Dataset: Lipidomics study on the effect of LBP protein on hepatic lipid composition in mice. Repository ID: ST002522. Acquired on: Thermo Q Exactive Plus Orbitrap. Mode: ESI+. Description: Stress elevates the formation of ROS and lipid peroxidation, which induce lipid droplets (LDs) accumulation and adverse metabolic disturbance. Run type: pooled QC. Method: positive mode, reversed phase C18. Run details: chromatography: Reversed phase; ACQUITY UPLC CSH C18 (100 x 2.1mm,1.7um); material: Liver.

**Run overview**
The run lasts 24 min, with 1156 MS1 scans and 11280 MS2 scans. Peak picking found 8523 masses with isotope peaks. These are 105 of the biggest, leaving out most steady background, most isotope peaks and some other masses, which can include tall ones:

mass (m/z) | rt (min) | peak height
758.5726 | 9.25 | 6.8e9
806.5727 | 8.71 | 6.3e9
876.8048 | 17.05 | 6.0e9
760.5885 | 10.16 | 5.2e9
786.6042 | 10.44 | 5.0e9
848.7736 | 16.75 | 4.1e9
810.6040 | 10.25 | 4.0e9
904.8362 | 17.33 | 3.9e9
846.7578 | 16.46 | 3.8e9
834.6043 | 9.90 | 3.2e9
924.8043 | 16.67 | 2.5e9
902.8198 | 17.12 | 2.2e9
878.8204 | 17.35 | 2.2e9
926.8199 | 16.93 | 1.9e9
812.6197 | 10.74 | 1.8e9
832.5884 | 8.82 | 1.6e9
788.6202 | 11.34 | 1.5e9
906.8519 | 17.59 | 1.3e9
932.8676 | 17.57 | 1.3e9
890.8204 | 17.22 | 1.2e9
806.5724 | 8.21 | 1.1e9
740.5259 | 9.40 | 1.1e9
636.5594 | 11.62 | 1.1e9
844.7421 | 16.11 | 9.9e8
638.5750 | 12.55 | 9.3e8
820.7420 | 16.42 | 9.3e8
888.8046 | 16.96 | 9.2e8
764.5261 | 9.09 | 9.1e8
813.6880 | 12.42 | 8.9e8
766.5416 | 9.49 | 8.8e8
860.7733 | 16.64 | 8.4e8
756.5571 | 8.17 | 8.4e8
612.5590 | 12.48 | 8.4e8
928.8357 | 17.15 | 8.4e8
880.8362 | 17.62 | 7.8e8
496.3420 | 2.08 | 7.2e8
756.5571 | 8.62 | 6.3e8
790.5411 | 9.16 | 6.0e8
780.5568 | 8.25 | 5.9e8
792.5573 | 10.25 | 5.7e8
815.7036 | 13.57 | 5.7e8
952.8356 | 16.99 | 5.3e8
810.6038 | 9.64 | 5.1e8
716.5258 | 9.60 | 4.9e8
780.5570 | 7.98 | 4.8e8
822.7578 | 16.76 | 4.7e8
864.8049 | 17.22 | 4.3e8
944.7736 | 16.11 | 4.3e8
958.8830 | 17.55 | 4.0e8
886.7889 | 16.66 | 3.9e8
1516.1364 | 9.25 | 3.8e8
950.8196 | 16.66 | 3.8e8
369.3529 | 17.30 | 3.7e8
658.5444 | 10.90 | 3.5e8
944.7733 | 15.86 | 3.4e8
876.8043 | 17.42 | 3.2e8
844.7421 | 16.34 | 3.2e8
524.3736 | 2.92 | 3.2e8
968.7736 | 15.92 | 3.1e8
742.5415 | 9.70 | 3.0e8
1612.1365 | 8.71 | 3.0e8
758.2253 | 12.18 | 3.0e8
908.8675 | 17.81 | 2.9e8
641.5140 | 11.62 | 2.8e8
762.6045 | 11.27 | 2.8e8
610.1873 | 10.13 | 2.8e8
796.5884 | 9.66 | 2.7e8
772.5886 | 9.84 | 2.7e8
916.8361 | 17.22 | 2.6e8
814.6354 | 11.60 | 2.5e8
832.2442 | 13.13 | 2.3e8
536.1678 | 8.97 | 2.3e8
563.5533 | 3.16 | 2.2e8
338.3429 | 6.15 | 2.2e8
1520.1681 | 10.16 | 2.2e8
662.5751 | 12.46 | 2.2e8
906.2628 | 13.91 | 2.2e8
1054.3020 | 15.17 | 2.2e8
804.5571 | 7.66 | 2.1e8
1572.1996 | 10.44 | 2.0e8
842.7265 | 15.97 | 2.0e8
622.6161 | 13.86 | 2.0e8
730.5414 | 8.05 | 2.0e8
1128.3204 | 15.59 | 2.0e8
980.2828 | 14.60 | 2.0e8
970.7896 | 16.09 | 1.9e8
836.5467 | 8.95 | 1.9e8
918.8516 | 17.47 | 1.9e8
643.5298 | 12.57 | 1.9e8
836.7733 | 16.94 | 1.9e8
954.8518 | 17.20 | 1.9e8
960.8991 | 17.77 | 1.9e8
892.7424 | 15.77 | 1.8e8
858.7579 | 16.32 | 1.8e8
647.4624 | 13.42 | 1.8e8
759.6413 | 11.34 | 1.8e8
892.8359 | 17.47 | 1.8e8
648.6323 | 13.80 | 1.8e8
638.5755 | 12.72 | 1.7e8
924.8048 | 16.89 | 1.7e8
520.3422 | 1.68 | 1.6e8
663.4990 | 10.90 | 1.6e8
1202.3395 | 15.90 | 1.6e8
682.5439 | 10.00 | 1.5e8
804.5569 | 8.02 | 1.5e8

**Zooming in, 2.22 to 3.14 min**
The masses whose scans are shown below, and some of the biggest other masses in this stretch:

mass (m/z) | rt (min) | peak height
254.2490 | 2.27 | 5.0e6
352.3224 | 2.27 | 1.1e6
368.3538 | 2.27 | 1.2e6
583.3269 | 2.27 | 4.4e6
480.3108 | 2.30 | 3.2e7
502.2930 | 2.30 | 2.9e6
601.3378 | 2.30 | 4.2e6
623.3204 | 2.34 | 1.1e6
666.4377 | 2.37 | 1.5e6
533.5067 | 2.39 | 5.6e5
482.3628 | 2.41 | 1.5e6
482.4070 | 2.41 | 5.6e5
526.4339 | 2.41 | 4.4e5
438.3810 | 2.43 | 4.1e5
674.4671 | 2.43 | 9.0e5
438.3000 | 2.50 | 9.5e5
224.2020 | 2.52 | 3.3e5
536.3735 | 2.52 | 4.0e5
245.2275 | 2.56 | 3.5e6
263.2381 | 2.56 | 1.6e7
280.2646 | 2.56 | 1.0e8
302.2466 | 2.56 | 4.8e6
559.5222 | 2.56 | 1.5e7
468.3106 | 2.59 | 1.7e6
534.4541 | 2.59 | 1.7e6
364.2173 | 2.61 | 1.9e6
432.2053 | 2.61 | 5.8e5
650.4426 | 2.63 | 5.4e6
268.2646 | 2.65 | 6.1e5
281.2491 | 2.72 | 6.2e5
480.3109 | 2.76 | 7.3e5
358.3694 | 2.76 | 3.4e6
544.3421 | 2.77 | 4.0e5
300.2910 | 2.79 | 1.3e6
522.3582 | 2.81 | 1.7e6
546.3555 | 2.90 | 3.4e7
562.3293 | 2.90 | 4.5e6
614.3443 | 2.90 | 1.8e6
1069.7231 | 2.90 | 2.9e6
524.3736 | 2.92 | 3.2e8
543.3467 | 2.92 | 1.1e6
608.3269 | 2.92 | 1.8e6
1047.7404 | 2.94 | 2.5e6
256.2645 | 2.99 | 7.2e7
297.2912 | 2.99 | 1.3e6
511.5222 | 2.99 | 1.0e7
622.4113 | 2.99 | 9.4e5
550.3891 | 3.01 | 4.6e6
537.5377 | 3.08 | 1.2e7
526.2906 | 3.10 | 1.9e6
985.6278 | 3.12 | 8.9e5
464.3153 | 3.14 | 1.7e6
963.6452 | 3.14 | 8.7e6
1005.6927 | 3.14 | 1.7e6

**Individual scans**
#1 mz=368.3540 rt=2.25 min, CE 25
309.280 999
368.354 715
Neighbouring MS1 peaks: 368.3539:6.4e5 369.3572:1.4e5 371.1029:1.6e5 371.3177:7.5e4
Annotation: Ion formula C23H46NO2+; adduct and structure open.

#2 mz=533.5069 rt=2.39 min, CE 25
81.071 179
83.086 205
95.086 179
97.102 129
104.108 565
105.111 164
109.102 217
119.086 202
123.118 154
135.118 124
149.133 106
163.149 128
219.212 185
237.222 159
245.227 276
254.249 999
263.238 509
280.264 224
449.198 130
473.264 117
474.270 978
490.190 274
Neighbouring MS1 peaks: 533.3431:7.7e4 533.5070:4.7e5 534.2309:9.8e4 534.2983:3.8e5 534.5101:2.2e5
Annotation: Fragments with one fitting formula: 163.149 C12H19+, 149.133 C11H17+, 135.118 C10H15+, 123.118 C9H15+, 119.086 C9H11+, 109.102 C8H13+, 104.108 C5H14NO+, 97.102 C7H13+, 95.086 C7H11+, 83.086 C6H11+, 81.071 C6H9+. Possible markers: 104.108 (choline).

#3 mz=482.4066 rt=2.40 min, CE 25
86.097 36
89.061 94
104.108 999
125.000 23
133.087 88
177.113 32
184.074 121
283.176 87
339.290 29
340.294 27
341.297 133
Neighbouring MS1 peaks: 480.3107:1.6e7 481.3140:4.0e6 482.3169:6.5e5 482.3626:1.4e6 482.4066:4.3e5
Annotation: Ion formula probably C25H56NO7+. Confidence 0.81. The spectrum may be mixed.

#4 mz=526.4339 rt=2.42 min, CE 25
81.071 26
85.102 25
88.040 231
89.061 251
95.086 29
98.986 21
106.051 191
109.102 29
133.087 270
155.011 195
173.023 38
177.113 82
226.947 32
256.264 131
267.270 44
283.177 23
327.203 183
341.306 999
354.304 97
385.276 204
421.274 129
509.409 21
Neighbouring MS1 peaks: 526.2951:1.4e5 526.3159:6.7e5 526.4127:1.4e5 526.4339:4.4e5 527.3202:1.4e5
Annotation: Ion formula C27H60NO8+; adduct and structure open. This scan alone may not settle the call. Much of the strong signal is not assigned to this ion. The spectrum may be mixed.

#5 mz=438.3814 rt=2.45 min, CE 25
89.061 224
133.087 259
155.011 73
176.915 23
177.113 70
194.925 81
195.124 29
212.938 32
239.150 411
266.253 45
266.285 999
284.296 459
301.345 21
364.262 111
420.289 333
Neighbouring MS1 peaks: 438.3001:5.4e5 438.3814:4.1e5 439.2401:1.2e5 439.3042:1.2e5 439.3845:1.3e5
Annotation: Ion formula probably C23H52NO6+. This spectrum alone may not be enough to confirm it. Much of the strong signal is not assigned to this ion. The spectrum may be mixed.

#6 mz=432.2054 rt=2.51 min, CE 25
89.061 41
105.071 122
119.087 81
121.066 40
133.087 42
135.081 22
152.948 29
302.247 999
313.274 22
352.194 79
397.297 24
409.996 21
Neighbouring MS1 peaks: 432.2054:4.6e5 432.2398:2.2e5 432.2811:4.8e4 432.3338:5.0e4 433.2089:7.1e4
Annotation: Fragments with one fitting formula: 119.087 C9H11+, 105.071 C8H9+. Ranked ion formulas (unconfirmed): C20H34NO7S+ 0.14.

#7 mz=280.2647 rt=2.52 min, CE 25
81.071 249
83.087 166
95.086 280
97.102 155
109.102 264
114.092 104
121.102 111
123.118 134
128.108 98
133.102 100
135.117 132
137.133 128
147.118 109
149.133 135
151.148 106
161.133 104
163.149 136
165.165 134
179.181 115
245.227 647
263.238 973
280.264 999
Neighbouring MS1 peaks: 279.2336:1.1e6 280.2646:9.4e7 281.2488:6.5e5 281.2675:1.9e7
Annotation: Ion formula C18H34NO+; adduct and structure open. Confidence 1.00.
Fragment ions:
- 280.264: precursor
- 245.227: C18H29+ (loss of H2O + NH3)
- 179.181: C13H23+ (loss of C5H11NO)
- 165.165: C12H21+ (loss of C6H13NO)
- 163.149: C12H19+ (loss of C6H15NO)
- 149.133: C11H17+ (loss of C7H17NO)
- 147.118: C11H15+
- 137.133: C10H17+ (loss of C8H17NO)
- 135.117: C10H15+ (loss of C8H19NO)
- 133.102: C10H13+
- 128.108: C7H14NO+ (loss of C11H20)
- 123.118: C9H15+ (loss of C9H19NO)
- 114.092: C6H12NO+ (loss of C12H22)
- 109.102: C8H13+ (loss of C10H21NO)
- 97.102: C7H13+ (loss of C11H21NO)
- 95.086: C7H11+ (loss of C11H23NO)
- 83.087: C6H11+ (loss of C12H23NO)
- 81.071: C6H9+ (loss of C12H25NO)

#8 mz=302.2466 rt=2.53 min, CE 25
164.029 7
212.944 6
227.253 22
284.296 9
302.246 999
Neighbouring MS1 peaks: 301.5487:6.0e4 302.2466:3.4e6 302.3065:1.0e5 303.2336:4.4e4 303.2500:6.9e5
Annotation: Elutes with scan 7, and the two masses fit one molecule, C18H33NO, as [M+H]+ there and [M+Na]+ here. The ion is then C18H33NNaO+.

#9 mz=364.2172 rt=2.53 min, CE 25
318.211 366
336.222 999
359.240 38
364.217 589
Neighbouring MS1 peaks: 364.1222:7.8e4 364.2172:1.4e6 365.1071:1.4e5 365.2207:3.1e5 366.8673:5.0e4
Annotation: Ranked ion formulas (unconfirmed): C17H34NO5S+ 0.84. If right, neutral C17H33NO5S, [M+H]+. If C17H34NO5S+: fragments: 336.222 C16H34NO4S+, 318.211 C16H32NO3S+.

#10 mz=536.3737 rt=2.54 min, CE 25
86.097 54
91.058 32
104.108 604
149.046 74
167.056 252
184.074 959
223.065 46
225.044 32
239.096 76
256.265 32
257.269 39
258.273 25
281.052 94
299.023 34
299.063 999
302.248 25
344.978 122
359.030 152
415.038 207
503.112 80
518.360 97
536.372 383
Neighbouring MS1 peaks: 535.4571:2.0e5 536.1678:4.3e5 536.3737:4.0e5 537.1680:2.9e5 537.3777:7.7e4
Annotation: Ion formula C27H55NO7P+; adduct and structure open. The spectrum may be mixed.

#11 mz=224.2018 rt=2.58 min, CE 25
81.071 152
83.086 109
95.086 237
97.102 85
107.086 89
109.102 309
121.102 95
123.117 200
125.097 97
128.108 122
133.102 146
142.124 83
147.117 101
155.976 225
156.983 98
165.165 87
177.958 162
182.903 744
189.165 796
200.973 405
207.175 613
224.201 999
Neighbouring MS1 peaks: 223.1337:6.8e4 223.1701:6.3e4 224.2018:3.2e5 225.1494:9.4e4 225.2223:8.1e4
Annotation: A weak lead: FA 14:2 amide, C14H25NO, [M+H]+. Confidence 0.67.
Fragment ions:
- 224.201: precursor
- 189.165: C14H21+ (loss of H2O + NH3)
- 165.165: C12H21+ (loss of C2H5NO)
- 147.117: C11H15+
- 142.124: C8H16NO+ (loss of C6H10)
- 128.108: C7H14NO+ (loss of C7H12)
- 125.097: C8H13O+ (loss of C6H13N)
- 123.117: C9H15+ (loss of C5H11NO)
- 109.102: C8H13+ (loss of C6H13NO)
- 107.086: C8H11+ (loss of C6H15NO)
- 97.102: C7H13+ (loss of C7H13NO)
- 95.086: C7H11+ (loss of C7H15NO)
- 83.086: C6H11+ (loss of C8H15NO)
- 81.071: C6H9+ (loss of C8H17NO)

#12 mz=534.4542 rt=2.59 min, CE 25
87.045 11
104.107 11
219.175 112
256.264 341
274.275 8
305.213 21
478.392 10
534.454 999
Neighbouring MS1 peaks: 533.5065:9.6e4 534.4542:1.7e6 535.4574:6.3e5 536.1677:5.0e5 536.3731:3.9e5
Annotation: Ion formula probably C33H60NO4+.

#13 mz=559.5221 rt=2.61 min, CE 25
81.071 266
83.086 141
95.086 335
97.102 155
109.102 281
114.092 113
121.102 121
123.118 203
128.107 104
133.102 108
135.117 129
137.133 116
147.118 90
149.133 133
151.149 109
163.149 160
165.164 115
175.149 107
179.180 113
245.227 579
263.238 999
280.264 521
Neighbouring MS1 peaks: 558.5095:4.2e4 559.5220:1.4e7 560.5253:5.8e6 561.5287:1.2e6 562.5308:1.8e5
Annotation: Elutes with scan 7, and the two masses fit one molecule, C18H33NO, as [M+H]+ there and [2M+H]+ here. So this ion is probably C36H67N2O2+.
Fragment ions:
- 245.227: C18H29+
- 175.149: C13H19+
- 165.164: C12H21+
- 163.149: C12H19+
- 151.149: C11H19+
- 149.133: C11H17+
- 147.118: C11H15+
- 137.133: C10H17+
- 135.117: C10H15+
- 133.102: C10H13+
- 128.107: C7H14NO+
- 123.118: C9H15+
- 114.092: C6H12NO+
- 109.102: C8H13+
- 97.102: C7H13+
- 95.086: C7H11+
- 83.086: C6H11+
- 81.071: C6H9+

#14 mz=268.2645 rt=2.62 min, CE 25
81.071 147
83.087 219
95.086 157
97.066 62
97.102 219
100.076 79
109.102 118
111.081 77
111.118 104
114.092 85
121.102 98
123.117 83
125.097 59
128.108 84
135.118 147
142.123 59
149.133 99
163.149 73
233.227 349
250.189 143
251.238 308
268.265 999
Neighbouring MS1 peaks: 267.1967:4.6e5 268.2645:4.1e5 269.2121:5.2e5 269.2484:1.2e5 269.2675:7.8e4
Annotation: Ion formula probably C17H34NO+. Confidence 0.76.
Fragment ions:
- 268.265: precursor
- 142.123: C8H16NO+ (loss of C9H18)
- 135.118: C10H15+
- 128.108: C7H14NO+ (loss of C10H20)
- 125.097: C8H13O+ (loss of C9H21N)
- 123.117: C9H15+ (loss of C8H19NO)
- 114.092: C6H12NO+ (loss of C11H22)
- 111.118: C8H15+ (loss of C9H19NO)
- 111.081: C7H11O+ (loss of C10H23N)
- 109.102: C8H13+ (loss of C9H21NO)
- 100.076: C5H10NO+ (loss of C12H24)
- 97.102: C7H13+ (loss of C10H21NO)
- 97.066: C6H9O+ (loss of C11H25N)
- 95.086: C7H11+ (loss of C10H23NO)
- 83.087: C6H11+ (loss of C11H23NO)
- 81.071: C6H9+ (loss of C11H25NO)

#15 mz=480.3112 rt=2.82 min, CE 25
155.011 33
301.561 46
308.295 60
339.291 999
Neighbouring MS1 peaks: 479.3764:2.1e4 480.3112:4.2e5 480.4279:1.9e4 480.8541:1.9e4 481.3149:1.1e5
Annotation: Ion formula C23H47NO7P+; adduct and structure open. Confidence 0.99. Likely class: Glycerophospholipids.
Fragment ions:
- 339.291: C21H39O3+ (loss of C2H8NO4P)

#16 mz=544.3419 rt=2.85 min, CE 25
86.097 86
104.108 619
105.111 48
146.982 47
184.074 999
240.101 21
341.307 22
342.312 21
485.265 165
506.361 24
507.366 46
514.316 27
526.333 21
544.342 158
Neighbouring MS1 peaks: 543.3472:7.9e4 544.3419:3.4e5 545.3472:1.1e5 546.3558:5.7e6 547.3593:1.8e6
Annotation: Probably LPC 20:4, C28H50NO7P, as [M+H]+. Confidence 0.90.
Fragment ions:
- 544.342: precursor
- 184.074: C5H15NO4P+
- 104.108: C5H14NO+
- 86.097: C5H12N+

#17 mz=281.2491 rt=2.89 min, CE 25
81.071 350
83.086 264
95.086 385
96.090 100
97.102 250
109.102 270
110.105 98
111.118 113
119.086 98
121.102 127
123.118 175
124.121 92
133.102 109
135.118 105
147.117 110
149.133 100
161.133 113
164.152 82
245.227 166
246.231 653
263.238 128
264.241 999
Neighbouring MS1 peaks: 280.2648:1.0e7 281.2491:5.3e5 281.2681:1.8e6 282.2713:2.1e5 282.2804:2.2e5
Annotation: Ion formula C18H33O2+; adduct and structure open. Confidence 0.99. The spectrum may be mixed.
Fragment ions:
- 263.238: C18H31O+ (loss of H2O)
- 245.227: C18H29+ (loss of 2 H2O)
- 149.133: C11H17+ (loss of C7H16O2)
- 135.118: C10H15+ (loss of C8H18O2)
- 133.102: C10H13+
- 123.118: C9H15+ (loss of C9H18O2)
- 119.086: C9H11+
- 111.118: C8H15+ (loss of C10H18O2)
- 109.102: C8H13+ (loss of C10H20O2)
- 97.102: C7H13+ (loss of C11H20O2)
- 95.086: C7H11+ (loss of C11H22O2)
- 83.086: C6H11+ (loss of C12H22O2)
- 81.071: C6H9+

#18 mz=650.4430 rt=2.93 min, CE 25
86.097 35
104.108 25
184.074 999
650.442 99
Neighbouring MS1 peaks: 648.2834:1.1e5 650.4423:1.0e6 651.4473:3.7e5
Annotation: Ion formula C33H65NO9P+; adduct and structure open. Confidence 0.98. Likely class: Glycerophospholipids.
Fragment ions:
- 650.442: precursor
- 184.074: C5H15NO4P+

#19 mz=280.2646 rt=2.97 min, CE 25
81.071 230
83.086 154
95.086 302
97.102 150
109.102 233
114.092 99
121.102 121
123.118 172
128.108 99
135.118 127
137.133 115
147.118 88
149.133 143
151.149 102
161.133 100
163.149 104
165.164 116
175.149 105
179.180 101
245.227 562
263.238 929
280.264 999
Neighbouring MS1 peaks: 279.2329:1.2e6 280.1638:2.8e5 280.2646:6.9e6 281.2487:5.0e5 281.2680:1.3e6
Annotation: Ion formula C18H34NO+; adduct and structure open. Confidence 1.00.
Fragment ions:
- 280.264: precursor
- 245.227: C18H29+ (loss of H2O + NH3)
- 179.180: C13H23+ (loss of C5H11NO)
- 163.149: C12H19+ (loss of C6H15NO)
- 151.149: C11H19+ (loss of C7H15NO)
- 149.133: C11H17+ (loss of C7H17NO)
- 147.118: C11H15+
- 137.133: C10H17+ (loss of C8H17NO)
- 135.118: C10H15+ (loss of C8H19NO)
- 128.108: C7H14NO+ (loss of C11H20)
- 123.118: C9H15+ (loss of C9H19NO)
- 114.092: C6H12NO+ (loss of C12H22)
- 109.102: C8H13+ (loss of C10H21NO)
- 97.102: C7H13+ (loss of C11H21NO)
- 95.086: C7H11+ (loss of C11H23NO)
- 83.086: C6H11+ (loss of C12H23NO)
- 81.071: C6H9+ (loss of C12H25NO)

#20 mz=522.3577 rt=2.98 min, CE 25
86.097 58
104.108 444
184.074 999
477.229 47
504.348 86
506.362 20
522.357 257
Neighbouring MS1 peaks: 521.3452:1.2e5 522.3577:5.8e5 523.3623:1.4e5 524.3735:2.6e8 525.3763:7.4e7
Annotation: Lipid: LPC 18:1 (C26H52NO7P, [M+H]+).
Fragment ions:
- 522.357: precursor
- 504.348: C26H51NO6P+ (loss of H2O)
- 184.074: C5H15NO4P+
- 104.108: C5H14NO+
- 86.097: C5H12N+

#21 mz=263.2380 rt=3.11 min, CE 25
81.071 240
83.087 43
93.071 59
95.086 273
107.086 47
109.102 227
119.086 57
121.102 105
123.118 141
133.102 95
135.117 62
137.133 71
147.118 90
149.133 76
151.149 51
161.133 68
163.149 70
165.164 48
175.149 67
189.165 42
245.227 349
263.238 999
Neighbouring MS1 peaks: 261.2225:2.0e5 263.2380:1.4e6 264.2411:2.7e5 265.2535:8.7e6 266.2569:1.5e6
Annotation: This mass peaks at the same time as that of scan 7, and together they fit one molecule, C18H33NO, as [M+H]+ there and [M+H-NH3]+ here. That would make the ion C18H31O+.
Fragment ions:
- 263.238: precursor
- 245.227: C18H29+ (loss of H2O)
- 189.165: C14H21+ (loss of C4H10O)
- 175.149: C13H19+ (loss of C5H12O)
- 165.164: C12H21+ (loss of C6H10O)
- 163.149: C12H19+ (loss of C6H12O)
- 161.133: C12H17+ (loss of C6H14O)
- 151.149: C11H19+ (loss of C7H12O)
- 149.133: C11H17+ (loss of C7H14O)
- 147.118: C11H15+ (loss of C7H16O)
- 137.133: C10H17+ (loss of C8H14O)
- 135.117: C10H15+ (loss of C8H16O)
- 133.102: C10H13+ (loss of C8H18O)
- 123.118: C9H15+ (loss of C9H16O)
- 119.086: C9H11+ (loss of C9H20O)
- 109.102: C8H13+ (loss of C10H18O)
- 107.086: C8H11+ (loss of C10H20O)
- 95.086: C7H11+ (loss of C11H20O)
- 93.071: C7H9+ (loss of C11H22O)
- 83.087: C6H11+ (loss of C12H20O)
- 81.071: C6H9+ (loss of C12H22O)

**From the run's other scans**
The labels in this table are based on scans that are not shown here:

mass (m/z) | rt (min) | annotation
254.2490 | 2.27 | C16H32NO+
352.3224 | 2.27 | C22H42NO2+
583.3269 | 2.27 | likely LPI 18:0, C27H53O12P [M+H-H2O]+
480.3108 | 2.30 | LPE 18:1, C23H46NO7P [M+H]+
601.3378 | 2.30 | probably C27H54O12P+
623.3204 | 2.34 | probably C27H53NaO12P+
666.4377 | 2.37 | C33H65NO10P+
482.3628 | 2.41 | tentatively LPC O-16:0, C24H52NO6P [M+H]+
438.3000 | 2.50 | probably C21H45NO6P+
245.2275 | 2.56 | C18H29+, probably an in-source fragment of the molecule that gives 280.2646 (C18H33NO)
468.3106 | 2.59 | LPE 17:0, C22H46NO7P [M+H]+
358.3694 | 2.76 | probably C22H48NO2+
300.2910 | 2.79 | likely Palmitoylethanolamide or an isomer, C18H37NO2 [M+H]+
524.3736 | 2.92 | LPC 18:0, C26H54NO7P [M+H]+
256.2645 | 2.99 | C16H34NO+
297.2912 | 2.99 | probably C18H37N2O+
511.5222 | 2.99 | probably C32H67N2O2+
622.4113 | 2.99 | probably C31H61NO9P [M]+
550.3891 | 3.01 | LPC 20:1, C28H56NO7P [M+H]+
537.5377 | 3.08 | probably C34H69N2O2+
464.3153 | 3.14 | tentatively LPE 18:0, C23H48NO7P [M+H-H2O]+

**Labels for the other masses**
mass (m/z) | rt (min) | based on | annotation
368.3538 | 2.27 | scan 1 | probably C23H46NO2+
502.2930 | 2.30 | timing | probably [M+Na]+ of the molecule that gives 480.3108 (LPE 18:1)
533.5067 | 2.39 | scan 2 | unlabelled
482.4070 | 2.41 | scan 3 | tentatively C25H56NO7+ (the spectrum may be mixed)
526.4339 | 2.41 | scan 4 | probably C27H60NO8+ (the spectrum may be mixed)
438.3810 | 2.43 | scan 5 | tentatively C23H52NO6+ (the spectrum may be mixed)
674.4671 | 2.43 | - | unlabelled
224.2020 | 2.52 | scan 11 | tentatively FA 14:2 amide, C14H25NO [M+H]+
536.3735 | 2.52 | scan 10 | probably C27H55NO7P+ (the spectrum may be mixed)
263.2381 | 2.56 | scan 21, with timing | probably [M+H-NH3]+ of the molecule that gives 280.2646 (C18H33NO)
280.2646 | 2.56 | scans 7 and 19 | C18H34NO+, which with 302.2466, 559.5222, 263.2381 and 245.2275 fits [M+H]+ of C18H33NO
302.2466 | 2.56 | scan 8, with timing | probably [M+Na]+ of the molecule that gives 280.2646 (C18H33NO)
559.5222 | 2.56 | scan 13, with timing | probably [2M+H]+ of the molecule that gives 280.2646 (C18H33NO)
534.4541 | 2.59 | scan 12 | tentatively C33H60NO4+
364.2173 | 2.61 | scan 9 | unlabelled
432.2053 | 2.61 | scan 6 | unlabelled
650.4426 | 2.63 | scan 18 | C33H65NO9P+
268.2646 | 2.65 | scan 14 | tentatively C17H34NO+
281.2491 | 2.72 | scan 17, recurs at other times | C18H33O2+ (the spectrum may be mixed) (perhaps background, or a peak's tail)
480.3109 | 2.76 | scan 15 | C23H47NO7P+
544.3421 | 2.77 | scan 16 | likely LPC 20:4, C28H50NO7P [M+H]+
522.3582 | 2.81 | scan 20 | LPC 18:1, C26H52NO7P [M+H]+
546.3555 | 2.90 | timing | probably [M+Na]+ of the molecule that gives 524.3736 (LPC 18:0)
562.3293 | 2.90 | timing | probably [M+K]+ of the molecule that gives 524.3736 (LPC 18:0)
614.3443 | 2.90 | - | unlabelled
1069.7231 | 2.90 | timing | probably [2M+Na]+ of the molecule that gives 524.3736 (LPC 18:0)
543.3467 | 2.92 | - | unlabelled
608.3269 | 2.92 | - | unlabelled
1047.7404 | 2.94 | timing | probably [2M+H]+ of the molecule that gives 524.3736 (LPC 18:0)
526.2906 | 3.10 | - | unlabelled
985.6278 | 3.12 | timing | probably [2M+Na]+ of the molecule that gives 464.3153 (tentatively LPE 18:0)
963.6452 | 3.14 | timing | probably [2M+H]+ of the molecule that gives 464.3153 (tentatively LPE 18:0)
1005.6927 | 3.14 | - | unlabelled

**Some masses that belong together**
- At 2.30 min, 2 masses probably come from one molecule, LPE 18:1 (C23H46NO7P): 480.3108 [M+H]+ and 502.2930 [M+Na]+.
- At 2.56 min, 5 masses probably come from one molecule, C18H33NO: 280.2646 [M+H]+, 302.2466 [M+Na]+, 559.5222 [2M+H]+, 263.2381 [M+H-NH3]+ and 245.2275 fragment.
- At 2.92 min, 5 masses probably come from one molecule, LPC 18:0 (C26H54NO7P): 524.3736 [M+H]+, 546.3555 [M+Na]+, 562.3293 [M+K]+, 1047.7404 [2M+H]+ and 1069.7231 [2M+Na]+.
- At 3.14 min, 3 masses probably come from one molecule, tentatively LPE 18:0 (C23H48NO7P): 464.3153 [M+H-H2O]+, 963.6452 [2M+H]+ and 985.6278 [2M+Na]+.